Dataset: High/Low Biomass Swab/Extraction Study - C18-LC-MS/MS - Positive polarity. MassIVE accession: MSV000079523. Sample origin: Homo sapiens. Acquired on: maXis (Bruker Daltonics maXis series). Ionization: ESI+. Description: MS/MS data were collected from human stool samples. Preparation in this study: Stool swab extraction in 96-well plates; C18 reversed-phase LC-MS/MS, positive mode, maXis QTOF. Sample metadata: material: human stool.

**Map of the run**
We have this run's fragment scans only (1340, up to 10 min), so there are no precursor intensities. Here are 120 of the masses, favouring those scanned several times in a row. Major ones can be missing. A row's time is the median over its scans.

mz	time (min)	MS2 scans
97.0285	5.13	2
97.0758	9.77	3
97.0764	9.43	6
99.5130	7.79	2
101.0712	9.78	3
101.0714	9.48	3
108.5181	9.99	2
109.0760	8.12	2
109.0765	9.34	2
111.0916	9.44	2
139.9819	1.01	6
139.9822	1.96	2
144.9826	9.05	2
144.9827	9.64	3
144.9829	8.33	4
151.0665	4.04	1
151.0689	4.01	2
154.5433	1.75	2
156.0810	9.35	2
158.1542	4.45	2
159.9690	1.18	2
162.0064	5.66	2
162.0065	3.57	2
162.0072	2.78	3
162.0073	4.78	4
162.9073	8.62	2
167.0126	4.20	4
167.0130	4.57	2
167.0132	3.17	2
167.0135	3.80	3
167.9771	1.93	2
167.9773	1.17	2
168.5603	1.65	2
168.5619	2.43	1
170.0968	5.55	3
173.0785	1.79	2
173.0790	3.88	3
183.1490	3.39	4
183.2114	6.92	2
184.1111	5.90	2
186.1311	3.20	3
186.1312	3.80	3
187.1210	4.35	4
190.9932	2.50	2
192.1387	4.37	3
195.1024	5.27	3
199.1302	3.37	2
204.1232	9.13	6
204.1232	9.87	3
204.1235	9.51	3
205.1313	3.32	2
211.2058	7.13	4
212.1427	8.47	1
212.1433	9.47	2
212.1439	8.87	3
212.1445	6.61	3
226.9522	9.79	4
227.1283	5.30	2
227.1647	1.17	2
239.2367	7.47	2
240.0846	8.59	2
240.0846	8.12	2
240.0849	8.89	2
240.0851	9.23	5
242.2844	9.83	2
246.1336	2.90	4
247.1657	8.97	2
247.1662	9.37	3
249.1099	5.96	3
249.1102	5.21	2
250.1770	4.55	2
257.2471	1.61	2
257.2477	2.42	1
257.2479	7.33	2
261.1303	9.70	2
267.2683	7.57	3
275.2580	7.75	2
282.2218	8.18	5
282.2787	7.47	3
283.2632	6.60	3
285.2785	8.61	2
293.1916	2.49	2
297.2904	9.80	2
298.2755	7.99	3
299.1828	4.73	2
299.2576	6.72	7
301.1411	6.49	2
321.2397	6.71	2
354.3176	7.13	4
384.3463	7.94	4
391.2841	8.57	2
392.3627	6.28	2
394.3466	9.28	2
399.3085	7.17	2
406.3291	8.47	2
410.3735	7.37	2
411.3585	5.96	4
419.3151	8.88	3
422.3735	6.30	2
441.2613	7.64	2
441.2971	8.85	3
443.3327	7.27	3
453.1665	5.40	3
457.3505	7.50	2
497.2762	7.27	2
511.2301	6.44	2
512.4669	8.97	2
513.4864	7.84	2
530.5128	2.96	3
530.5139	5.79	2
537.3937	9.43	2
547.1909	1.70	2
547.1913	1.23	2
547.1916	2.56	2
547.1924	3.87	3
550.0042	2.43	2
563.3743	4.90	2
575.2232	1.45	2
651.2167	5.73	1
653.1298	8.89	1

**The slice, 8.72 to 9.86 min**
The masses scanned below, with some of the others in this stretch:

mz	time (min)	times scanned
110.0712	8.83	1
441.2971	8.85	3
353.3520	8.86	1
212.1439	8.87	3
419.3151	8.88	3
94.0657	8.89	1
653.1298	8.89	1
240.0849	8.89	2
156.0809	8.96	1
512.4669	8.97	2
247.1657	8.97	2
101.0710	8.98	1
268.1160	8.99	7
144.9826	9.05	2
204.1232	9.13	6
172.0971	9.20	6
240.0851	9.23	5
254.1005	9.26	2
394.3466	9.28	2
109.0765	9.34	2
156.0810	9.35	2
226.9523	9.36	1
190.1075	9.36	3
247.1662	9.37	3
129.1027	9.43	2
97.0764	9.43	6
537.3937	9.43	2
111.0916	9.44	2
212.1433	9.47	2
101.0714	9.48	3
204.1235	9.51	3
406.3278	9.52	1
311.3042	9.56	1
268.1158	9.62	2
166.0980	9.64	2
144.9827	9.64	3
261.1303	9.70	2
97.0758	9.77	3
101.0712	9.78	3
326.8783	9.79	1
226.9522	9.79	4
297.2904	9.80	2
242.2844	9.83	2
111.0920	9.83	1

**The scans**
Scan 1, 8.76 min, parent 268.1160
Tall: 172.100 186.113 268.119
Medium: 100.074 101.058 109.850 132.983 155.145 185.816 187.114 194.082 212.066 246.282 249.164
Unassigned.

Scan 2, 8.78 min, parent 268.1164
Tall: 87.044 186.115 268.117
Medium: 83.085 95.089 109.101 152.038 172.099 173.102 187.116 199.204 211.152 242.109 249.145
Low-mass fragments fit 173.102 C6H13N4O2+, 109.101 C8H13+, 87.044 C4H7O2+, 83.085 C6H11+.

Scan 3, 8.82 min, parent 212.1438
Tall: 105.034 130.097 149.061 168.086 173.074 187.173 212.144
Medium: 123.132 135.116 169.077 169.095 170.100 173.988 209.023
Ion formula probably C15H18N+. A better scan would help confirm this.

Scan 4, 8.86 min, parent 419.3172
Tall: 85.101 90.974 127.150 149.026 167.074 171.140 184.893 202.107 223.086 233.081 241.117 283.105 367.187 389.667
Ion formula probably C26H43O4+. Much of the strong signal is not assigned to this ion.

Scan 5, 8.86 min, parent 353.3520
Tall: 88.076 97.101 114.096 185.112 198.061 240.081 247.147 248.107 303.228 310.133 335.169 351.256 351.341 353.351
Low-mass fragments fit 97.101 C7H13+, 88.076 C4H10NO+.

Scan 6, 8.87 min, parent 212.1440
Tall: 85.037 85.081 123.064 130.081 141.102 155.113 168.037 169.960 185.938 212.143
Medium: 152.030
Ion formula probably C15H18N+. A better scan would help confirm this. Much of the strong signal is not assigned to this ion.

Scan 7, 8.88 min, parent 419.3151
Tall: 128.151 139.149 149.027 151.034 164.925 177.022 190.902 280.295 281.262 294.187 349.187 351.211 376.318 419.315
Ion formula probably C26H43O4+. A better scan would help confirm this. Much of the strong signal is not assigned to this ion.

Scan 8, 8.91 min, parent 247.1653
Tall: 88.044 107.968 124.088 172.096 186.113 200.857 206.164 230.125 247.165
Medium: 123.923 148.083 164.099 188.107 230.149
Possibly a dimer of the ion at 124.088. Tentative formulas, best first: C11H23N2O4+, score 0.31.

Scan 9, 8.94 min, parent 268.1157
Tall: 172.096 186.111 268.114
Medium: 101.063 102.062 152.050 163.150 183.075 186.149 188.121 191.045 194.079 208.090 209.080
Composition C11H19NNaO5+; not identified further. A better scan would help confirm this.

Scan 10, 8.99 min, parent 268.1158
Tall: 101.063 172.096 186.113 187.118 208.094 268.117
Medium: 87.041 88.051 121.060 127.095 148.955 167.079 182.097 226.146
C11H19NNaO5+; most likely C11H19NO5 as [M+Na]+. No structure assigned. (p = 0.88). Class: Carboxylic acids and derivatives.
Assigned peaks: 186.113 = C9H16NO3+; 208.094 = C9H15NNaO3+; 268.117 = C11H19NNaO5+ (precursor)
Possible structures for C11H19NO5 [M+Na]+ (probability): CCC(=O)OCCN(CCOC(C)=O)C(C)=O (in silico) 0.11; 2-[formyl(2-propanoyloxyethyl)amino]ethyl propanoate, CCC(=O)OCCN(C=O)CCOC(=O)CC 0.09; not listed 0.80

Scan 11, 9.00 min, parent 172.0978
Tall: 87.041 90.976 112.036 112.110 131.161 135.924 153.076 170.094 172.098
Ion formula probably C8H14NO3+. A better scan would help confirm this. Much of the strong signal is not assigned to this ion.

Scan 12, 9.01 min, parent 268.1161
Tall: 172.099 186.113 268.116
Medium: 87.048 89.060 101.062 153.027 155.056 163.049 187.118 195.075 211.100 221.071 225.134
Composition C11H19NNaO5+; not identified further. A better scan would help confirm this.

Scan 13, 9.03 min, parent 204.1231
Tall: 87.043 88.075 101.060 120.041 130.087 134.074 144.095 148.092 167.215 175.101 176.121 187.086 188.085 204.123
Ion formula probably C9H18NO4+. A better scan would help confirm this.

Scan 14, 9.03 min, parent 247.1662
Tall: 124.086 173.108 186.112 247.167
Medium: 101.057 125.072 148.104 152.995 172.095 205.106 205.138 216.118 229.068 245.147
Possibly a dimer of the ion at 124.086.

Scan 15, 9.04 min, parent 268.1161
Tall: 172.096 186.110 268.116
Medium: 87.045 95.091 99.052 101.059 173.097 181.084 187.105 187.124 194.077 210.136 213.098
C11H19NNaO5+; most likely C11H19NO5 as [M+Na]+. No structure assigned. (p = 0.90). Class: Carboxylic acids and derivatives. A better scan would help confirm this.
Assigned peaks: 87.045 = C4H7O2+; 101.059 = C5H9O2+; 186.110 = C7H17NNaO3+; 268.116 = C11H19NNaO5+ (precursor)
Possible structures for C11H19NO5 [M+Na]+ (probability): CCC(=O)OCCN(CCOC(C)=O)C(C)=O (in silico) 0.10; 2-[formyl(2-propanoyloxyethyl)amino]ethyl propanoate, CCC(=O)OCCN(C=O)CCOC(=O)CC 0.08; not listed 0.82

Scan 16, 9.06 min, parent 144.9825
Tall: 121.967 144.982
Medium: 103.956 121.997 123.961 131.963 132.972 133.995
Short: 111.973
Reads as inorganic or metal-containing ion. (p = 0.80)

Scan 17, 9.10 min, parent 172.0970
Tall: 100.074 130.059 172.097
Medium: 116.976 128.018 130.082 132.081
Composition C8H14NO3+; not identified further. A better scan would help confirm this.

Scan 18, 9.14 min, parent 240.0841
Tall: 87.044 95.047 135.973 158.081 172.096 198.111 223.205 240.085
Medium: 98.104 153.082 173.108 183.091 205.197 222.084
Ion formula probably C9H15NNaO5+. This ion alone may not settle the call.

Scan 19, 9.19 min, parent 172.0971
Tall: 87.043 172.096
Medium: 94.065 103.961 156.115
C8H14NO3+; most likely C8H13NO3 as [M+H]+. No structure assigned. (p = 0.85).
Assigned peaks: 87.043 = C4H7O2+; 94.065 = C6H8N+; 172.096 = C8H14NO3+ (precursor)
Possible structures for C8H13NO3 [M+H]+ (probability): COC(=O)C1CC2NC1CC2O 0.18; not listed 0.82

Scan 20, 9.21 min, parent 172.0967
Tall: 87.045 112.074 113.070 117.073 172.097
C8H14NO3+; most likely C8H13NO3 as [M+H]+. No structure assigned. (p = 0.84).
Assigned peaks: 87.045 = C4H7O2+; 112.074 = C6H10NO+; 172.097 = C8H14NO3+ (precursor)
Possible structures for C8H13NO3 [M+H]+ (probability): 2-[formyl(prop-2-enyl)amino]ethyl acetate, C=CCN(C=O)CCOC(C)=O 0.05; methyl 3-propyl-4,5-dihydro-1,2-oxazole-5-carboxylate, CCCC1=NOC(C(=O)OC)C1 0.04; methyl 4-methyl-6-oxopiperidine-3-carboxylate, COC(=O)C1CNC(=O)CC1C 0.03; not listed 0.88

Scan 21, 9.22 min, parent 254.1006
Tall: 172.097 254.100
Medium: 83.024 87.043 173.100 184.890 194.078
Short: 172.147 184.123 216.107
[M+Na]+ of C10H17NO5; best candidate, uncertain: 2-[acetyl(2-acetyloxyethyl)amino]ethyl acetate, CC(=O)OCCN(CCOC(C)=O)C(C)=O. (p = 0.55). Class: Carboxylic acids and derivatives. A better scan would help confirm this.
Assigned peaks: 87.043 = C4H7O2+; 172.097 = C8H14NO3+; 194.078 = C8H13NNaO3+; 254.100 = C10H17NNaO5+ (precursor)
Possible structures for C10H17NO5 [M+Na]+ (probability): 2-[acetyl(2-acetyloxyethyl)amino]ethyl acetate, CC(=O)OCCN(CCOC(C)=O)C(C)=O 0.55; not listed 0.45

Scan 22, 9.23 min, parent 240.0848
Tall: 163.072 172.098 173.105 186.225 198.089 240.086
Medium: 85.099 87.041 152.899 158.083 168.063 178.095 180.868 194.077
Ion formula probably C9H15NNaO5+. This ion alone may not settle the call.

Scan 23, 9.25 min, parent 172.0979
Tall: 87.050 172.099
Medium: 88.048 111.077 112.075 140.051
Ion formula probably C8H14NO3+. A better scan would help confirm this.

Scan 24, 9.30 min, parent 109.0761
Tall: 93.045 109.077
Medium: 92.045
C6H9N2+; most likely C6H8N2 as [M+H]+. No structure assigned. (p = 0.86).
Assigned peaks: 93.045 = C5H5N2+; 109.077 = C6H9N2+ (precursor)
Possible structures for C6H8N2 [M+H]+ (probability): O-Phenylenediamine, Nc1ccccc1N 0.18; 1,3-Benzenediamine, Nc1cccc(N)c1 0.05; 2-amino-4-methylpyridine, Cc1ccnc(N)c1 0.04; 2-methylpyridin-4-amine, Cc1cc(N)ccn1 0.03; not listed 0.70

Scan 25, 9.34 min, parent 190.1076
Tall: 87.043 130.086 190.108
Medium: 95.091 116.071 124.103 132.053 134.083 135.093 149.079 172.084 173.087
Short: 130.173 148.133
Composition C8H16NO4+; not identified further. (p = 0.92).
Assigned peaks: 87.043 = C4H7O2+; 116.071 = C5H10NO2+; 130.086 = C6H12NO2+; 190.108 = C8H16NO4+ (precursor)

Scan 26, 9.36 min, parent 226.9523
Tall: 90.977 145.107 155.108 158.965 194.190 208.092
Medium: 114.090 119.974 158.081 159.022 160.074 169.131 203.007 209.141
Reads as salt cluster ion. A better scan would help confirm this. (p = 0.75)

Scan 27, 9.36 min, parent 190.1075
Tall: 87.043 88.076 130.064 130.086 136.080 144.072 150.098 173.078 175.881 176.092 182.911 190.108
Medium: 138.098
Composition C8H16NO4+; not identified further. (p = 0.93).
Assigned peaks: 87.043 = C4H7O2+; 88.076 = C4H10NO+; 130.086 = C6H12NO2+; 176.092 = C7H14NO4+; 190.108 = C8H16NO4+ (precursor)

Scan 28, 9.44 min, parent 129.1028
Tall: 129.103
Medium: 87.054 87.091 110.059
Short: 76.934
C6H13N2O+; most likely C6H12N2O as [M+H]+. No structure assigned. (p = 0.91).
Assigned peaks: 87.054 = C3H7N2O+; 87.091 = C4H11N2+; 129.103 = C6H13N2O+ (precursor)
Possible structures for C6H12N2O [M+H]+ (probability): 2-oxo-N'-propylpropanimidamide, CCCN=C(N)C(C)=O 0.08; 1-Acetylpiperazine, CC(=O)N1CCNCC1 0.08; 1-propylpyrazolidin-3-one, CCCN1CCC(=O)N1 0.04; not listed 0.80

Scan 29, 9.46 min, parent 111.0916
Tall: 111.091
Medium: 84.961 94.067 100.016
Ion formula probably C6H11N2+.

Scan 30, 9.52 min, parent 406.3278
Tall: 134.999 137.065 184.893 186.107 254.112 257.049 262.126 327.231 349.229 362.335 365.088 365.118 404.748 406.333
Ion formula probably C23H45NNaO3+. This ion alone may not settle the call. Much of the strong signal is not assigned to this ion.

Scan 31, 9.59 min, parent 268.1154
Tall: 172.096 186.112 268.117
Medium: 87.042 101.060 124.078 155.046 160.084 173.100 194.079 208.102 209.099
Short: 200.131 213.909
C11H19NNaO5+; most likely C11H19NO5 as [M+Na]+. No structure assigned. (p = 0.82). Class: Carboxylic acids and derivatives. A better scan would help confirm this.
Assigned peaks: 101.060 = C5H9O2+; 172.096 = C8H14NO3+; 186.112 = C9H16NO3+; 194.079 = C8H13NNaO3+; 268.117 = C11H19NNaO5+ (precursor)
Possible structures for C11H19NO5 [M+Na]+ (probability): CCC(=O)OCCN(CCOC(C)=O)C(C)=O (in silico) 0.09; 2-[formyl(2-propanoyloxyethyl)amino]ethyl propanoate, CCC(=O)OCCN(C=O)CCOC(=O)CC 0.08; not listed 0.83

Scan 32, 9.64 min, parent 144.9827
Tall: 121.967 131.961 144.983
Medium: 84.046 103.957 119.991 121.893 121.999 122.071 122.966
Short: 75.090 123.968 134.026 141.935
Reads as inorganic or metal-containing ion. (p = 0.80)

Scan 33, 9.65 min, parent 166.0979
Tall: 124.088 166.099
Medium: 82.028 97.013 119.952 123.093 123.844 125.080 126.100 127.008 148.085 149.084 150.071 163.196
Ion formula probably C8H12N3O+. A better scan would help confirm this.

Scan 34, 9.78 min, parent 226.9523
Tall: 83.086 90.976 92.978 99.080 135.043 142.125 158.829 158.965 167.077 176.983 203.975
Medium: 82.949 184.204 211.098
Reads as salt cluster ion. A better scan would help confirm this. (p = 0.95)

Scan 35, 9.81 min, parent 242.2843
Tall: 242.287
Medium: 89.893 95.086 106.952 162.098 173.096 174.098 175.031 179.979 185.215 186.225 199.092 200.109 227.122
Ion formula probably C16H36N+.

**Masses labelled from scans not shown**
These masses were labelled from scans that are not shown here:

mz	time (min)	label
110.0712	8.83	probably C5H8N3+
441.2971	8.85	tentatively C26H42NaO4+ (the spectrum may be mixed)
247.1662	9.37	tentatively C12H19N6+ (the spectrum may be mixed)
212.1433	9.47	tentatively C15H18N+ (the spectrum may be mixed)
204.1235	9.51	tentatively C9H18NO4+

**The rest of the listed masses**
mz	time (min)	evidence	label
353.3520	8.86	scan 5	not assigned
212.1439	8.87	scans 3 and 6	tentatively C15H18N+
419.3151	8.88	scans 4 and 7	tentatively C26H43O4+ (the spectrum may be mixed)
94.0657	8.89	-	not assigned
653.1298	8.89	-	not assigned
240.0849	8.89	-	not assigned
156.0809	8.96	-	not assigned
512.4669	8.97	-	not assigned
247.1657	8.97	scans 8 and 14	not assigned
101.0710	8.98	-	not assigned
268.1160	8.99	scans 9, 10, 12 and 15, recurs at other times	probably C11H19NO5 [M+Na]+ (perhaps background, or a peak's tail)
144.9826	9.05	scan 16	probably an inorganic or metal-containing ion
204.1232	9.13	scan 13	tentatively C9H18NO4+
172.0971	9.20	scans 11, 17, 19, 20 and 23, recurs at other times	probably C8H13NO3 [M+H]+ (perhaps background, or a peak's tail)
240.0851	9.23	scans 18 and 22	tentatively C9H15NNaO5+
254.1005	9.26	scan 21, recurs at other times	tentatively 2-[acetyl(2-acetyloxyethyl)amino]ethyl acetate, C10H17NO5 [M+Na]+, usually a lab contaminant (perhaps background, or a peak's tail)
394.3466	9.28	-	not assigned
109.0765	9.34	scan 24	probably C6H8N2 [M+H]+
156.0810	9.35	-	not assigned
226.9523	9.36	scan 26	probably a salt cluster ion
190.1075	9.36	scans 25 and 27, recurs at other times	C8H16NO4+ (perhaps background, or a peak's tail)
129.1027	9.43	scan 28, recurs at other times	probably C6H12N2O [M+H]+ (perhaps background, or a peak's tail)
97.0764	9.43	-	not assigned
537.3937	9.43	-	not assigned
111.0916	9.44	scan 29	tentatively C6H11N2+
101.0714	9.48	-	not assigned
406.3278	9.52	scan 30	tentatively C23H45NNaO3+ (the spectrum may be mixed)
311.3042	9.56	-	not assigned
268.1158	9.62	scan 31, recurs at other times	probably C11H19NO5 [M+Na]+ (perhaps background, or a peak's tail)
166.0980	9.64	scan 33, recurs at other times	tentatively C8H12N3O+ (perhaps background, or a peak's tail)
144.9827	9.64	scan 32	probably an inorganic or metal-containing ion
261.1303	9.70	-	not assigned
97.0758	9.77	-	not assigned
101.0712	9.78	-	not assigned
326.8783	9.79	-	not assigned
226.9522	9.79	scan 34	probably a salt cluster ion
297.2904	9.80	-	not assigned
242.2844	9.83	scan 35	tentatively C16H36N+
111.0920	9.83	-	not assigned